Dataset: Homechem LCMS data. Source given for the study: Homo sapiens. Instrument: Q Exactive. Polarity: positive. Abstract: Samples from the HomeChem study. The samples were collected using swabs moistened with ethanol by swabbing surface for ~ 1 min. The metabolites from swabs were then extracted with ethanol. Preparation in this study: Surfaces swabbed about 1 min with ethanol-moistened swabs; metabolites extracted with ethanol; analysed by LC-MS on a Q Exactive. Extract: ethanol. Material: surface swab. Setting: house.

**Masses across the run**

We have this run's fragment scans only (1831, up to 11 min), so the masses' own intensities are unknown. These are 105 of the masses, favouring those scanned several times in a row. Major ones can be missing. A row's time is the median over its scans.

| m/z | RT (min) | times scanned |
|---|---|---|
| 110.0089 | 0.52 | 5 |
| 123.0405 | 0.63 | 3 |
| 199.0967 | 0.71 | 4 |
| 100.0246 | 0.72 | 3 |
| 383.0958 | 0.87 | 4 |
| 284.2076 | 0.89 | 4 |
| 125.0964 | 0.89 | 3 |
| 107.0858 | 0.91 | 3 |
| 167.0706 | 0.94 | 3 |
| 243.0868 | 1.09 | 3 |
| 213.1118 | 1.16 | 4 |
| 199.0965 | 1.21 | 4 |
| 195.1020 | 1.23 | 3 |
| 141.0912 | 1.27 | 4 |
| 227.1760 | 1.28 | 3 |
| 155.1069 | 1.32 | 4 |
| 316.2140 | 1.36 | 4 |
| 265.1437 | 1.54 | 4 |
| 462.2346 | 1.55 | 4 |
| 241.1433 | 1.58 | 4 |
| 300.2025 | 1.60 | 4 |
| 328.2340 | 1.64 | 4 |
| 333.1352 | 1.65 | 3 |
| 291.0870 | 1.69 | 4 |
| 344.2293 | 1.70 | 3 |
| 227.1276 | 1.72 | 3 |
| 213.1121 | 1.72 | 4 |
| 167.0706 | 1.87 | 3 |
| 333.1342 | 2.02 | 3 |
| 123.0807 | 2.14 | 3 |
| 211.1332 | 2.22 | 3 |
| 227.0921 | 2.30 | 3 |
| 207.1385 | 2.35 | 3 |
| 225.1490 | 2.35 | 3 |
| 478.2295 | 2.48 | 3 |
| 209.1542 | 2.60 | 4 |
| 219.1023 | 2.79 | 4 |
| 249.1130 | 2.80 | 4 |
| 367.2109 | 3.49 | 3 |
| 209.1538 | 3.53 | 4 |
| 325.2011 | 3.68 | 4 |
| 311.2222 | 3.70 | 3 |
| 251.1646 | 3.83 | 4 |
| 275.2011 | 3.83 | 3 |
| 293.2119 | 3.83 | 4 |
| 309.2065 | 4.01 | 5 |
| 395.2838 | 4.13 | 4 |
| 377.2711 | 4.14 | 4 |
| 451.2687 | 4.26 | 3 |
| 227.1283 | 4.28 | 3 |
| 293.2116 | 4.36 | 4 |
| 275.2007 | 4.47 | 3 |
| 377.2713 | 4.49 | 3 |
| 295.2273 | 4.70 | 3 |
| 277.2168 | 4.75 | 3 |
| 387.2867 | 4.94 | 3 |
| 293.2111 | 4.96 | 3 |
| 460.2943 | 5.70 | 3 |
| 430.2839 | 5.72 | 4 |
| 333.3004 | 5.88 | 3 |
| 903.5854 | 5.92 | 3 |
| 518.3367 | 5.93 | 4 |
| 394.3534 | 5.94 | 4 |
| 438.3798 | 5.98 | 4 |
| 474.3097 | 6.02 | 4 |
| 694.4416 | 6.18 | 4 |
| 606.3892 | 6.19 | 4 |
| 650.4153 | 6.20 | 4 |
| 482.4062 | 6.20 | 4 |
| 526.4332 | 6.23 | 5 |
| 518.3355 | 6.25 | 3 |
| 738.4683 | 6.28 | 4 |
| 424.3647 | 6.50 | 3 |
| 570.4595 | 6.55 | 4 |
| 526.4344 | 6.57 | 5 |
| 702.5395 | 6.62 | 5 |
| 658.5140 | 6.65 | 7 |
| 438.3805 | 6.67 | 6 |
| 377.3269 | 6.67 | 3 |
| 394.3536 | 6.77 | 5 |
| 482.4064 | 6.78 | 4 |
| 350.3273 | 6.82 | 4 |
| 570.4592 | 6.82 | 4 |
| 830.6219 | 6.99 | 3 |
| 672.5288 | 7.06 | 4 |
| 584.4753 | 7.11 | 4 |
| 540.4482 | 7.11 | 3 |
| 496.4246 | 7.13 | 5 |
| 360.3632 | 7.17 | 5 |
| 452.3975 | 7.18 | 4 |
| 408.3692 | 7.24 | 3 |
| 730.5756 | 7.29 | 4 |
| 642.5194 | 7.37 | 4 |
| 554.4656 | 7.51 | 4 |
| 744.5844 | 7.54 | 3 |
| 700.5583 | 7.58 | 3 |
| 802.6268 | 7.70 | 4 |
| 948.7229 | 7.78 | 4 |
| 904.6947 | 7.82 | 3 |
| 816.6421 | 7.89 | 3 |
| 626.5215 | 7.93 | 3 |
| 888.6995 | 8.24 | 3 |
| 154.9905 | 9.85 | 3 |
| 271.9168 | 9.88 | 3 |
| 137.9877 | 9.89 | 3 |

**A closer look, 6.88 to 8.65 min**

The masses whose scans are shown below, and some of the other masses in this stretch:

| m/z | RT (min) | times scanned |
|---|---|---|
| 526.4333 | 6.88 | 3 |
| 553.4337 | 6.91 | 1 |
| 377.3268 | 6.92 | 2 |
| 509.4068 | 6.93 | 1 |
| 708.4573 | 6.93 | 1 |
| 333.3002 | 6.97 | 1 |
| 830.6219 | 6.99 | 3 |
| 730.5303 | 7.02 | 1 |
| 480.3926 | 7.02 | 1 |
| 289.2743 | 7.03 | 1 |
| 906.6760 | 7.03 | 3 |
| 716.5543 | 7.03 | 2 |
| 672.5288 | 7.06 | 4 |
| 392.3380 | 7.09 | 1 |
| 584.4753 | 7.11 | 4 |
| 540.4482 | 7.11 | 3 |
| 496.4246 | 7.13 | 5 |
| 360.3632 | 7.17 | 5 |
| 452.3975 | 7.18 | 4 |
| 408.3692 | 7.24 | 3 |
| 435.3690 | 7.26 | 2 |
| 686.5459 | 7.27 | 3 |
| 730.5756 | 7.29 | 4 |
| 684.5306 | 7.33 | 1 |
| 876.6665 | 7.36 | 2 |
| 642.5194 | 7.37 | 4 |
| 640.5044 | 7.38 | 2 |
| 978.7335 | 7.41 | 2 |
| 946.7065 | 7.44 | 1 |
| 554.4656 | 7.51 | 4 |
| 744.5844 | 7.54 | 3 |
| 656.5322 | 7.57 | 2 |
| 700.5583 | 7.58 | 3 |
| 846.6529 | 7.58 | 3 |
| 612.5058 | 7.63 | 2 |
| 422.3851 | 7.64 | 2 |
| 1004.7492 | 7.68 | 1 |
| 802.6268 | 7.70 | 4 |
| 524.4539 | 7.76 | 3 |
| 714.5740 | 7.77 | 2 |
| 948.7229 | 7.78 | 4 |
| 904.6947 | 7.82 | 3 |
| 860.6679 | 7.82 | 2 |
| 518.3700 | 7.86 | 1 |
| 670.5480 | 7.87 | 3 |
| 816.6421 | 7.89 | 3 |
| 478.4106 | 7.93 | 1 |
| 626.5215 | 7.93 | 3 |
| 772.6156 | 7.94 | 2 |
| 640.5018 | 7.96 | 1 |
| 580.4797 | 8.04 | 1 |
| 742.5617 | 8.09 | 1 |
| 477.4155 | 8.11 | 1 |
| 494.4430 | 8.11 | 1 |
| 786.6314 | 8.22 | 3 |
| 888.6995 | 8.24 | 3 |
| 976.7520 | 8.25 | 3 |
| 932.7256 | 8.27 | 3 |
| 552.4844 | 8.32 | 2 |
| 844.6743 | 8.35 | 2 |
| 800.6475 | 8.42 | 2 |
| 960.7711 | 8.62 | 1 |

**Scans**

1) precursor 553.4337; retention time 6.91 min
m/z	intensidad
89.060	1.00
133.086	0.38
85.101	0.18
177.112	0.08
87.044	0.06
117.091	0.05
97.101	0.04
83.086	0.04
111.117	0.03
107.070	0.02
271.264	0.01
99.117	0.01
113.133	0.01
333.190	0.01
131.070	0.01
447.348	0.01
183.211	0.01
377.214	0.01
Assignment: Best ion formula, uncertain: C29H61O9+. Likely class: Organooxygen compounds.
Assigned peaks: 85.101 C6H13+; 87.044 C4H7O2+; 89.060 C4H9O2+; 97.101 C7H13+; 117.091 C6H13O2+; 133.086 C6H13O3+; 177.112 C8H17O4+

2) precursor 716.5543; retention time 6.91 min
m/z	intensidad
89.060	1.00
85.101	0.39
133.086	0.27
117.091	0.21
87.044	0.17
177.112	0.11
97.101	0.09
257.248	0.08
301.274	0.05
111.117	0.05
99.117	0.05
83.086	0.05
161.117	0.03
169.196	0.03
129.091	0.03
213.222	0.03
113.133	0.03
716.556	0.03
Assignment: Likely formula C36H74O12 ([M+NH4]+, ion C36H78NO12+).
Candidates for C36H74O12 [M+NH4]+, with the chance of each: CCCCCCCCCCOCC(C)OCC(C)OCC(C)OCC(C)OCCOCCOCCOCCOCCOCCOCCO (in silico) (18%); other (82%)
Assigned peaks: 83.086 C6H11+; 85.101 C6H13+; 87.044 C4H7O2+; 89.060 C4H9O2+; 97.101 C7H13+; 99.117 C7H15+; 111.117 C8H15+; 117.091 C6H13O2+; 133.086 C6H13O3+; 177.112 C8H17O4+; 257.248 C16H33O2+; 301.274 C18H37O3+; 716.556 precursor

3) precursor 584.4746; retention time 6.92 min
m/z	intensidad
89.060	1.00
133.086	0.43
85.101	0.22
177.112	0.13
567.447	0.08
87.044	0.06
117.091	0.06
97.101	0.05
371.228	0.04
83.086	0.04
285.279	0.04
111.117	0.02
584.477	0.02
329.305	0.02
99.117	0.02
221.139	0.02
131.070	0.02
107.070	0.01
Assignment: [M+NH4]+ of C30H62O9; a weak lead is CCCCCCCCCCCCCCOCCOCCOCCOCCOCCOCCOCCOCCO or something close to it. Likely class: Organooxygen compounds.
Assigned peaks: 85.101 C6H13+; 87.044 C4H7O2+; 89.060 C4H9O2+; 97.101 C7H13+; 117.091 C6H13O2+; 133.086 C6H13O3+; 177.112 C8H17O4+; 567.447 C30H63O9+ (NH3 lost); 584.477 precursor

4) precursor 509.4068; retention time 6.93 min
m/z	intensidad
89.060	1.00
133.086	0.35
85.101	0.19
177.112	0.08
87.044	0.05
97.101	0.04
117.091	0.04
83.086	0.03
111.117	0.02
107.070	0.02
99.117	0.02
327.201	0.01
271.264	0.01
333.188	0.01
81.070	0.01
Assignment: The ion is C27H57O8+. Likely class: Organooxygen compounds.
Assigned peaks: 85.101 C6H13+; 87.044 C4H7O2+

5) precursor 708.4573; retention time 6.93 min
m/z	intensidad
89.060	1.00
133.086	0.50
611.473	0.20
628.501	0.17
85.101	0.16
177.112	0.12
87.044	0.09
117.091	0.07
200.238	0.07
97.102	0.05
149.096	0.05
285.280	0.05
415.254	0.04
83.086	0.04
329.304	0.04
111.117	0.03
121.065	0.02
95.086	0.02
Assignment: [M+NH4]+ of C32H66O13S; a weak lead is CCCCCCCCCCCCCCOCCOCCOCCOCCOCCOCCOCCOCCOCCOS(=O)(=O)O or something close to it. Likely class: Organic sulfuric acids and derivatives.
Assigned peaks: 83.086 C6H11+; 85.101 C6H13+; 87.044 C4H7O2+; 89.060 C4H9O2+; 97.102 C7H13+; 117.091 C6H13O2+; 133.086 C6H13O3+; 149.096 C10H13O+; 177.112 C8H17O4+; 200.238 C13H30N+; 285.280 C18H37O2+; 415.254 C18H39O10+; 611.473 C32H67O10+ (H3NO3S lost)

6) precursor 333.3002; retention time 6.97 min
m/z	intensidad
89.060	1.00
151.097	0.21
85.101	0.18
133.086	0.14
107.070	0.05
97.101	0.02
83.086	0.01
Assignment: [M+H]+ of C19H40O4; a weak lead is 2-[2-(2-tridecoxyethoxy)ethoxy]ethanol, CCCCCCCCCCCCCOCCOCCOCCO or something close to it. Likely class: Organooxygen compounds.
Assigned peaks: 85.101 C6H13+; 107.070 C4H11O3+; 151.097 C6H15O4+

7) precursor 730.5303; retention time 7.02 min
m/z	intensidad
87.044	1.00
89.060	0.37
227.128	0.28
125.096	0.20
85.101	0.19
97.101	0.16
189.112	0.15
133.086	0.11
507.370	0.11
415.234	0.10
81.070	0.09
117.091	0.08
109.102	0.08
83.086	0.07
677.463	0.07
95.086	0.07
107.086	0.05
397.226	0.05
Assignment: [M+NH4]+ of C36H72O13; a weak lead is CCCCCCCCCCCCCC(=O)OCCOCCOCCOCCOCCOCCOCCOCCOCCOCCOCCO or something close to it. A better scan would help confirm this.
Assigned peaks: 81.070 C6H9+; 83.086 C6H11+; 85.101 C6H13+; 87.044 C4H7O2+; 89.060 C4H9O2+; 95.086 C7H11+; 97.101 C7H13+; 107.086 C8H11+; 109.102 C8H13+; 117.091 C6H13O2+; 125.096 C8H13O+; 133.086 C6H13O3+; 189.112 C9H17O4+; 227.128 C12H19O4+

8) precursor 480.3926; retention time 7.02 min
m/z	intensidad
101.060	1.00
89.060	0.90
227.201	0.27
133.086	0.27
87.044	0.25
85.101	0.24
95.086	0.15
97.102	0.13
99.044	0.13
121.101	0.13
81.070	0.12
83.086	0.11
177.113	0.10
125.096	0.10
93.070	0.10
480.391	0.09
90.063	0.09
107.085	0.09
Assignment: Fragments with one fitting formula: 133.086 C6H13O3+, 125.096 C8H13O+, 121.101 C9H13+, 107.085 C8H11+, 101.060 C5H9O2+, 99.044 C5H7O2+, 97.102 C7H13+, 95.086 C7H11+, 93.070 C7H9+, 89.060 C4H9O2+, 87.044 C4H7O2+, 85.101 C6H13+, 83.086 C6H11+, 81.070 C6H9+.

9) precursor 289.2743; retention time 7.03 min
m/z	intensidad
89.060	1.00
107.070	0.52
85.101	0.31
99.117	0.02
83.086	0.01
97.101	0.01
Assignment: Likely formula C17H36O3 ([M+H]+, ion C17H37O3+).
Assigned peaks: 85.101 C6H13+; 107.070 C4H11O3+

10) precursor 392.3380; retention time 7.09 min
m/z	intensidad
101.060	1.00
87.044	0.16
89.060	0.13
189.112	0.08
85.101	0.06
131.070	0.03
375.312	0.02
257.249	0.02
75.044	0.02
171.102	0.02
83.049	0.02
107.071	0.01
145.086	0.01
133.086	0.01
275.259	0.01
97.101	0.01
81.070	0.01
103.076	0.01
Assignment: Likely formula C21H42O5 ([M+NH4]+, ion C21H46NO5+).
Assigned peaks: 85.101 C6H13+; 87.044 C4H7O2+; 101.060 C5H9O2+; 189.112 C9H17O4+

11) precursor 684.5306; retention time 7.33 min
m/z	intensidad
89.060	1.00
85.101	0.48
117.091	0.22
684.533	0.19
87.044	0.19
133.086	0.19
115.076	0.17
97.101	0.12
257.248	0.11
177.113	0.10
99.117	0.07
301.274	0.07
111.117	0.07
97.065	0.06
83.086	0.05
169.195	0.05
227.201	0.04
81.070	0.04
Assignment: Likely formula C35H70O11 ([M+NH4]+, ion C35H74NO11+).
Candidates for C35H70O11 [M+NH4]+, with the chance of each: C=CCOCCOCCOCCOCCOCCOCCOCCOCCOCCOCCOCCCCCCCCCCCC (44%); CCCCCCCCCCCCOCCOCCOCCOCCOCCOCCOCCOCCOCCOC1CCCCO1 (5%); CCCCCCCCCCCCOCCOCCOCCOCCOCCOCCOCCOCCOCCC(=O)OC(C)(C)C (4%); other (47%)
Assigned peaks: 83.086 C6H11+; 85.101 C6H13+; 87.044 C4H7O2+; 89.060 C4H9O2+; 97.065 C6H9O+; 97.101 C7H13+; 99.117 C7H15+; 111.117 C8H15+; 115.076 C6H11O2+; 117.091 C6H13O2+; 133.086 C6H13O3+; 169.195 C12H25+; 177.113 C8H17O4+; 227.201 C14H27O2+; 257.248 C16H33O2+; 301.274 C18H37O3+; 684.533 precursor

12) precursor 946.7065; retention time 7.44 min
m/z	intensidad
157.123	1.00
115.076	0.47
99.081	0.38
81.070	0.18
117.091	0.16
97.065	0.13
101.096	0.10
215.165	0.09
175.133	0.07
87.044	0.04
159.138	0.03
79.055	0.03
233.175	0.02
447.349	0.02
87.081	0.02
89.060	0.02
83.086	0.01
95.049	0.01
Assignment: Best ion formula, uncertain: C48H100NO16+.
Candidates for C48H96O16 [M+NH4]+, with the chance of each: C=CCOCC(C)OCC(C)OCC(C)OCC(C)OCC(C)OCC(C)OCC(C)OCC(C)OCC(C)OCC(C)OCC(C)OCC(C)OCC(C)OCC(C)OCC(C)O (in silico) (10%); C=CCOC(C)COC(C)COC(C)COC(C)COC(C)COC(C)COC(C)COC(C)COC(C)COC(C)COC(C)COC(C)COC(C)COC(C)COC(C)CO (in silico) (4%); other (86%)
Assigned peaks: 81.070 C6H9+; 97.065 C6H9O+; 99.081 C6H11O+; 101.096 C6H13O+; 115.076 C6H11O2+; 117.091 C6H13O2+; 157.123 C9H17O2+; 175.133 C9H19O3+; 215.165 C12H23O3+

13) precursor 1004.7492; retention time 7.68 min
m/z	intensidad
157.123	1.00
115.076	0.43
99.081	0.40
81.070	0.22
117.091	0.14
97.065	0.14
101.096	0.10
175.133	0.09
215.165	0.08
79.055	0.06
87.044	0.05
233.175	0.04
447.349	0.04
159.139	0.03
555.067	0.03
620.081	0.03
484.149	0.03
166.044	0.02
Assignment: Fragments with one fitting formula: 157.123 C9H17O2+, 117.091 C6H13O2+, 115.076 C6H11O2+, 101.096 C6H13O+, 99.081 C6H11O+, 97.065 C6H9O+, 87.044 C4H7O2+, 81.070 C6H9+, 79.055 C6H7+.

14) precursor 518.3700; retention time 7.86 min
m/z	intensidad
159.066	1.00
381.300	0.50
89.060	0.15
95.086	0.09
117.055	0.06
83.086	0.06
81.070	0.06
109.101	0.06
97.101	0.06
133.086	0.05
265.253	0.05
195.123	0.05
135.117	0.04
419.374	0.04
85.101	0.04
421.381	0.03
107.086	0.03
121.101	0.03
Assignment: Likely formula C27H48O8 ([M+NH4]+, ion C27H52NO8+).
Candidates for C27H48O8 [M+NH4]+, with the chance of each: 2,3-diacetyloxypropyl 12-acetyloxyoctadecanoate, CCCCCCC(CCCCCCCCCCC(=O)OCC(COC(C)=O)OC(C)=O)OC(C)=O (45%); 1,3-diacetyloxypropan-2-yl 12-acetyloxyoctadecanoate, CCCCCCC(CCCCCCCCCCC(=O)OC(COC(C)=O)COC(C)=O)OC(C)=O (7%); CCCCCCCC(CCCCCCCCCC(=O)OCC(COC(C)=O)OC(C)=O)OC(C)=O (6%); 2,3-diacetyloxypropyl 9-acetyloxyoctadecanoate, CCCCCCCCCC(CCCCCCCC(=O)OCC(COC(C)=O)OC(C)=O)OC(C)=O (4%); 1,3-diacetyloxypropan-2-yl 10-acetyloxyoctadecanoate, CCCCCCCCC(CCCCCCCCC(=O)OC(COC(C)=O)COC(C)=O)OC(C)=O (3%); other (35%)
Assigned peaks: 81.070 C6H9+; 83.086 C6H11+; 95.086 C7H11+; 97.101 C7H13+; 109.101 C8H13+; 117.055 C5H9O3+; 135.117 C10H15+; 159.066 C7H11O4+; 195.123 C8H19O5+; 265.253 C18H33O+; 381.300 C23H41O4+; 419.374 C24H51O5+ (C3HNO3 lost)

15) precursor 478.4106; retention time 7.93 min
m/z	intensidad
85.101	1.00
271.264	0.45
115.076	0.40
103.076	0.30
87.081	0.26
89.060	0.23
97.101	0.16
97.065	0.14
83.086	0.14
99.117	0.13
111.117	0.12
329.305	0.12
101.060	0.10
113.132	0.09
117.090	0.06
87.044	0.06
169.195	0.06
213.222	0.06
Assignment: Likely formula C26H52O6 ([M+NH4]+, ion C26H56NO6+). Likely class: Organooxygen compounds.
Assigned peaks: 83.086 C6H11+; 85.101 C6H13+; 87.044 C4H7O2+; 87.081 C5H11O+; 97.065 C6H9O+; 97.101 C7H13+; 99.117 C7H15+; 101.060 C5H9O2+; 103.076 C5H11O2+; 111.117 C8H15+; 113.132 C8H17+; 115.076 C6H11O2+; 117.090 C6H13O2+; 169.195 C12H25+; 213.222 C14H29O+; 271.264 C17H35O2+; 329.305 C20H41O3+

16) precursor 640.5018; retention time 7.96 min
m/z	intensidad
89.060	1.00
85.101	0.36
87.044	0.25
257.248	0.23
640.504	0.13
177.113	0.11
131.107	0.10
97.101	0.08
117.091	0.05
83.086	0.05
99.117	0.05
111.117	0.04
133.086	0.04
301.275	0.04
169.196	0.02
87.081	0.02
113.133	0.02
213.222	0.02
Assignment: Likely formula C33H66O10 ([M+NH4]+, ion C33H70NO10+).
Candidates for C33H66O10 [M+NH4]+, with the chance of each: C=CCOCCOCCOCCOCCOCCOCCOCCOCCOCCOCCCCCCCCCCCC (53%); CCCCCCCCCCCCOCCOCCOCCOCCOCCOCCOCCOCCC(=O)OC(C)(C)C (4%); CCCCCCCCCCCCOCCOCCOCCOCCOCCOCCOCCOCCOC1CCCCO1 (4%); other (39%)
Assigned peaks: 83.086 C6H11+; 85.101 C6H13+; 87.044 C4H7O2+; 89.060 C4H9O2+; 97.101 C7H13+; 99.117 C7H15+; 111.117 C8H15+; 117.091 C6H13O2+; 131.107 C7H15O2+; 177.113 C8H17O4+; 257.248 C16H33O2+; 640.504 precursor

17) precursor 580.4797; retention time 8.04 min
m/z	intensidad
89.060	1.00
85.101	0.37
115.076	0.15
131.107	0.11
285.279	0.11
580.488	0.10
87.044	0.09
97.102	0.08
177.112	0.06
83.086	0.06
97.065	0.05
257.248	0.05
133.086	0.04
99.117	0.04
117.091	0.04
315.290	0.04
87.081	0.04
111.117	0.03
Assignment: Likely formula C31H62O8 ([M+NH4]+, ion C31H66NO8+). Likely class: Organooxygen compounds.
Candidates for C31H62O8 [M+NH4]+, with the chance of each: C=CCOCCOCCOCCOCCOCCOCCOCCOCCCCCCCCCCCCCC (in silico) (16%); other (84%)
Assigned peaks: 83.086 C6H11+; 85.101 C6H13+; 87.044 C4H7O2+; 97.065 C6H9O+; 97.102 C7H13+; 99.117 C7H15+; 115.076 C6H11O2+; 131.107 C7H15O2+; 257.248 C16H33O2+; 285.279 C18H37O2+

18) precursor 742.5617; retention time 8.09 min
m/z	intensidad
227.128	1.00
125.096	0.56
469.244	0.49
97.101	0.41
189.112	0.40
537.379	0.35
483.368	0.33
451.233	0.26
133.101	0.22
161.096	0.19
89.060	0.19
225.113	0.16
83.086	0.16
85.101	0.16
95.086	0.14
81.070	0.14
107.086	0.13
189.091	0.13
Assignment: Fragments with one fitting formula: 133.101 C10H13+, 125.096 C8H13O+, 107.086 C8H11+, 97.101 C7H13+, 95.086 C7H11+, 89.060 C4H9O2+, 85.101 C6H13+, 83.086 C6H11+, 81.070 C6H9+.

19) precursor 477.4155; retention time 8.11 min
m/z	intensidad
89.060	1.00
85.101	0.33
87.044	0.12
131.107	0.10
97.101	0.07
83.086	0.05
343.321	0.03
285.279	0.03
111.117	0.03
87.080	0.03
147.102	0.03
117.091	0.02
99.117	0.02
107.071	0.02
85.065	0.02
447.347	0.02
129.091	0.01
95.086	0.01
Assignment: Likely formula C27H56O6 ([M+H]+, ion C27H57O6+). Likely class: Organooxygen compounds.
Candidates for C27H56O6 [M+H]+, with the chance of each: CCCCCCCCCCCCCCOCC(C)OCC(C)OCC(C)OCCOCCO (16%); CCCCCCCCCCCCOCC(C)OCC(C)OCC(C)OCC(C)OCC(C)O (in silico) (9%); CCCCCCCCCCCCOC(C)COC(C)COC(C)COC(C)COC(C)CO (7%); other (68%)
Assigned peaks: 83.086 C6H11+; 85.101 C6H13+; 87.044 C4H7O2+; 97.101 C7H13+; 131.107 C7H15O2+

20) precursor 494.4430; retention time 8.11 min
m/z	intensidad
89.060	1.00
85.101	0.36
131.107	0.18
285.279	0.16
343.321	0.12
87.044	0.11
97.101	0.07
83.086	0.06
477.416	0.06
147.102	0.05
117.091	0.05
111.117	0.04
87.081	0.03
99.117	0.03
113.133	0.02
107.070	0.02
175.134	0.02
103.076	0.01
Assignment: Elutes with scan 19, and the two masses fit one molecule, C27H56O6, as [M+H]+ there and [M+NH4]+ here. [M+NH4]+ of C27H56O6; a weak lead is CCCCCCCCCCCCCCOCC(C)OCC(C)OCC(C)OCCOCCO or something close to it.
Candidates for C27H56O6 [M+NH4]+, with the chance of each: CCCCCCCCCCCCCCOCC(C)OCC(C)OCC(C)OCCOCCO (25%); CCCCCCCCCCCCCCOCCOCCOCC(C)OCCOCCOCC (in silico) (4%); other (71%)
Assigned peaks: 83.086 C6H11+; 85.101 C6H13+; 87.044 C4H7O2+; 97.101 C7H13+; 111.117 C8H15+; 117.091 C6H13O2+; 131.107 C7H15O2+; 147.102 C7H15O3+; 477.416 C27H57O6+ (NH3 lost)

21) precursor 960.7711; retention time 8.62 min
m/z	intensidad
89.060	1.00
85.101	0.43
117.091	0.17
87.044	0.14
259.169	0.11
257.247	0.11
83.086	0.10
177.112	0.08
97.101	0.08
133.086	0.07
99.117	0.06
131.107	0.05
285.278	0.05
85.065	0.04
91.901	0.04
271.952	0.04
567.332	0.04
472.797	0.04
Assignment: Fragments with one fitting formula: 133.086 C6H13O3+, 131.107 C7H15O2+, 117.091 C6H13O2+, 99.117 C7H15+, 97.101 C7H13+, 89.060 C4H9O2+, 87.044 C4H7O2+, 85.101 C6H13+, 83.086 C6H11+.

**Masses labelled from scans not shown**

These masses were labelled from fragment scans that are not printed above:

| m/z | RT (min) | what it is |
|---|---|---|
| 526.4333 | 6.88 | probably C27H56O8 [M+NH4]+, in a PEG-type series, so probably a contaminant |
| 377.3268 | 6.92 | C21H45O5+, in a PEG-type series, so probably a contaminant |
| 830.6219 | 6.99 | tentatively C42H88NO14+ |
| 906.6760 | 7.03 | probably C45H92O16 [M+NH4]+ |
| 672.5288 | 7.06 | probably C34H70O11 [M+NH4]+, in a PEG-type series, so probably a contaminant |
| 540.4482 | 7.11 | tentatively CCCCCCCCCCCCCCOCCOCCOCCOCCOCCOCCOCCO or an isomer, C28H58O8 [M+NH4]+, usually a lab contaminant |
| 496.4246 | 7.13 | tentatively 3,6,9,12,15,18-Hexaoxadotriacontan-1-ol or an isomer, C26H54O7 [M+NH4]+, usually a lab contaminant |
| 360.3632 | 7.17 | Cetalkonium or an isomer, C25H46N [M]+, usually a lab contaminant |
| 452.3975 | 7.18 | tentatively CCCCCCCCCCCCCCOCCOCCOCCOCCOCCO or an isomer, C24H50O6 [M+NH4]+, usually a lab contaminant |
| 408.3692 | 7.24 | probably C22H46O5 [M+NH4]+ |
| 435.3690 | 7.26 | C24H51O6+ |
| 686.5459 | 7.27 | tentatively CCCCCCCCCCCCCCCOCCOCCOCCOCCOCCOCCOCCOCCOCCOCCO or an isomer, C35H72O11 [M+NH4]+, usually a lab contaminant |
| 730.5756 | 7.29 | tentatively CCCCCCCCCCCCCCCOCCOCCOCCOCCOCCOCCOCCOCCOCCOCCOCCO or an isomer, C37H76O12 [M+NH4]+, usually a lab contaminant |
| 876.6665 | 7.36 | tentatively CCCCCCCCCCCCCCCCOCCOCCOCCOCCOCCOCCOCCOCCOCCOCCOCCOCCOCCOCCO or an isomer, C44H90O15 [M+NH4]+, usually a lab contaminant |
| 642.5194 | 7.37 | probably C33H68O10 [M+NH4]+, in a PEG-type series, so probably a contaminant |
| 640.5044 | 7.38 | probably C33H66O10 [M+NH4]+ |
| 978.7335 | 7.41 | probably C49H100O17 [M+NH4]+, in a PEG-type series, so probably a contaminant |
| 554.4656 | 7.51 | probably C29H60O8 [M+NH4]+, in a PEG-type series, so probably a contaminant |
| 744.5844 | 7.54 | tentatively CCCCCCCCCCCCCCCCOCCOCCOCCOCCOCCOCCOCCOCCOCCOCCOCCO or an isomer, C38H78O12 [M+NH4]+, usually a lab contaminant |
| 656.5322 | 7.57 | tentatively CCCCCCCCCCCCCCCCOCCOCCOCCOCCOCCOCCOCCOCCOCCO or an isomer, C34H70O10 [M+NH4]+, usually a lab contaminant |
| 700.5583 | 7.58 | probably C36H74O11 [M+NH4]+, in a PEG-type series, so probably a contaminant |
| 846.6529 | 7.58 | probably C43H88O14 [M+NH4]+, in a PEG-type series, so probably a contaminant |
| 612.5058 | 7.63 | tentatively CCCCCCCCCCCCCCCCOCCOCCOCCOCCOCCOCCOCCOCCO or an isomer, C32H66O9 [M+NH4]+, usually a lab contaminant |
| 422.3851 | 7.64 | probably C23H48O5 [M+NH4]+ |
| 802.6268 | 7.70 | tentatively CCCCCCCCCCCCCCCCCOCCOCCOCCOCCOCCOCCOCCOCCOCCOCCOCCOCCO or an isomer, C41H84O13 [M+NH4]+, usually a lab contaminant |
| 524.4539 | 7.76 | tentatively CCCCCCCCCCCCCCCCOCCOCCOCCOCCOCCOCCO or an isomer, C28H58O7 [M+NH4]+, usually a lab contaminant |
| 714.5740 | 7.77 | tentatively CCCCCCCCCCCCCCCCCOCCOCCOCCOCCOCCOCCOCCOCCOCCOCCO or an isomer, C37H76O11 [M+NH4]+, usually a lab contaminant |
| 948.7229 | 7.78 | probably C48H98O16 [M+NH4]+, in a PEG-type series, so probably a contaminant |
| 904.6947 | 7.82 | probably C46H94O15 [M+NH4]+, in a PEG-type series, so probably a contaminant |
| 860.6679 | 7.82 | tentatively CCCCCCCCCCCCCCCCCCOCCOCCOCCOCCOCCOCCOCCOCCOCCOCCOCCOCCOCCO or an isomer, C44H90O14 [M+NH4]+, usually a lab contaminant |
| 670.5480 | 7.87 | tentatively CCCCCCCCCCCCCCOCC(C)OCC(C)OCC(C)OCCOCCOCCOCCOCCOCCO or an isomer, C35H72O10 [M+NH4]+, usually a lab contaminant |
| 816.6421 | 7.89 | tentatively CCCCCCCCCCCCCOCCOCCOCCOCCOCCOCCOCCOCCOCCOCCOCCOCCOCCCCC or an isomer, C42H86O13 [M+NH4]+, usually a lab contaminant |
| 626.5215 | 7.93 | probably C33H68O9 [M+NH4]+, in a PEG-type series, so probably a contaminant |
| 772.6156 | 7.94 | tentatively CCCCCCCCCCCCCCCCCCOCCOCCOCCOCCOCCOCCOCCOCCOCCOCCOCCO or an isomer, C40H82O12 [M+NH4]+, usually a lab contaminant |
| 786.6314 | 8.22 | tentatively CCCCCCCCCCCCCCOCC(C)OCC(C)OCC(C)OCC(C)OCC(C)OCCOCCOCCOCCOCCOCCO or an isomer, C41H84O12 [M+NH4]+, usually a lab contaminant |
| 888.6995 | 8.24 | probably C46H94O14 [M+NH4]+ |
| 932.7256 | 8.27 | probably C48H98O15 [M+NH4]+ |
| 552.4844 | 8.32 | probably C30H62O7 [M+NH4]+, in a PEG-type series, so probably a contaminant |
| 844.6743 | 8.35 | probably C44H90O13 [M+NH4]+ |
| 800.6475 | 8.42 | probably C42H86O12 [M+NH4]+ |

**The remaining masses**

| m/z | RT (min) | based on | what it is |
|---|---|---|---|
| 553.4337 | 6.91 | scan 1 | tentatively C29H61O9+, in a PEG-type series, so probably a contaminant |
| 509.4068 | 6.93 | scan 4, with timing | probably [M+H]+ of the molecule that gives 526.4333 (C27H56O8), in a PEG-type series, so probably a contaminant |
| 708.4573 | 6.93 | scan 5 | tentatively CCCCCCCCCCCCCCOCCOCCOCCOCCOCCOCCOCCOCCOCCOS(=O)(=O)O or an isomer, C32H66O13S [M+NH4]+, usually a lab contaminant |
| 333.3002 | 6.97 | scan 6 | tentatively 2-[2-(2-tridecoxyethoxy)ethoxy]ethanol or an isomer, C19H40O4 [M+H]+, usually a lab contaminant |
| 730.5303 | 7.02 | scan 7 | tentatively CCCCCCCCCCCCCC(=O)OCCOCCOCCOCCOCCOCCOCCOCCOCCOCCOCCO or an isomer, C36H72O13 [M+NH4]+, usually a lab contaminant |
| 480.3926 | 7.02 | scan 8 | unknown |
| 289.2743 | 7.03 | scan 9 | probably C17H36O3 [M+H]+, in a PEG-type series, so probably a contaminant |
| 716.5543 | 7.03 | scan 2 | probably C36H74O12 [M+NH4]+, in a PEG-type series, so probably a contaminant |
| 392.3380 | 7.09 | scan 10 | probably C21H42O5 [M+NH4]+ |
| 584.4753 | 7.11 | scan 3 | tentatively CCCCCCCCCCCCCCOCCOCCOCCOCCOCCOCCOCCOCCO or an isomer, C30H62O9 [M+NH4]+, usually a lab contaminant |
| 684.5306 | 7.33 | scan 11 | probably C35H70O11 [M+NH4]+ |
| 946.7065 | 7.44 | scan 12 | tentatively C48H100NO16+ |
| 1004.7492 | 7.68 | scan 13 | unknown |
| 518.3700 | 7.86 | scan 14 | probably C27H48O8 [M+NH4]+ |
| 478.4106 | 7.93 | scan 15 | probably C26H52O6 [M+NH4]+ |
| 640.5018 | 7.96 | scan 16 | probably C33H66O10 [M+NH4]+ |
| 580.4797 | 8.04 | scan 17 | probably C31H62O8 [M+NH4]+ |
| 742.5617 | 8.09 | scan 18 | unknown |
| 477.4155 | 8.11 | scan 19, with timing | probably [M+H]+ of the molecule that gives 494.4430 (tentatively CCCCCCCCCCCCCCOCC(C)OCC(C)OCC(C)OCCOCCO or an isomer), usually a lab contaminant |
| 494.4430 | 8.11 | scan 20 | tentatively CCCCCCCCCCCCCCOCC(C)OCC(C)OCC(C)OCCOCCO or an isomer, C27H56O6 [M+NH4]+, usually a lab contaminant |
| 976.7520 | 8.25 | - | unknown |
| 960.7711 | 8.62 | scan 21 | unknown |

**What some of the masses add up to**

- At 6.88 min, 2 masses probably come from one molecule, C27H56O8, in a PEG-type series, so probably a contaminant: 526.4333 [M+NH4]+ and 509.4068 [M+H]+.
- At 8.11 min, 2 masses probably come from one molecule, tentatively CCCCCCCCCCCCCCOCC(C)OCC(C)OCC(C)OCCOCCO or an isomer (C27H56O6), usually a lab contaminant: 494.4430 [M+NH4]+ and 477.4155 [M+H]+.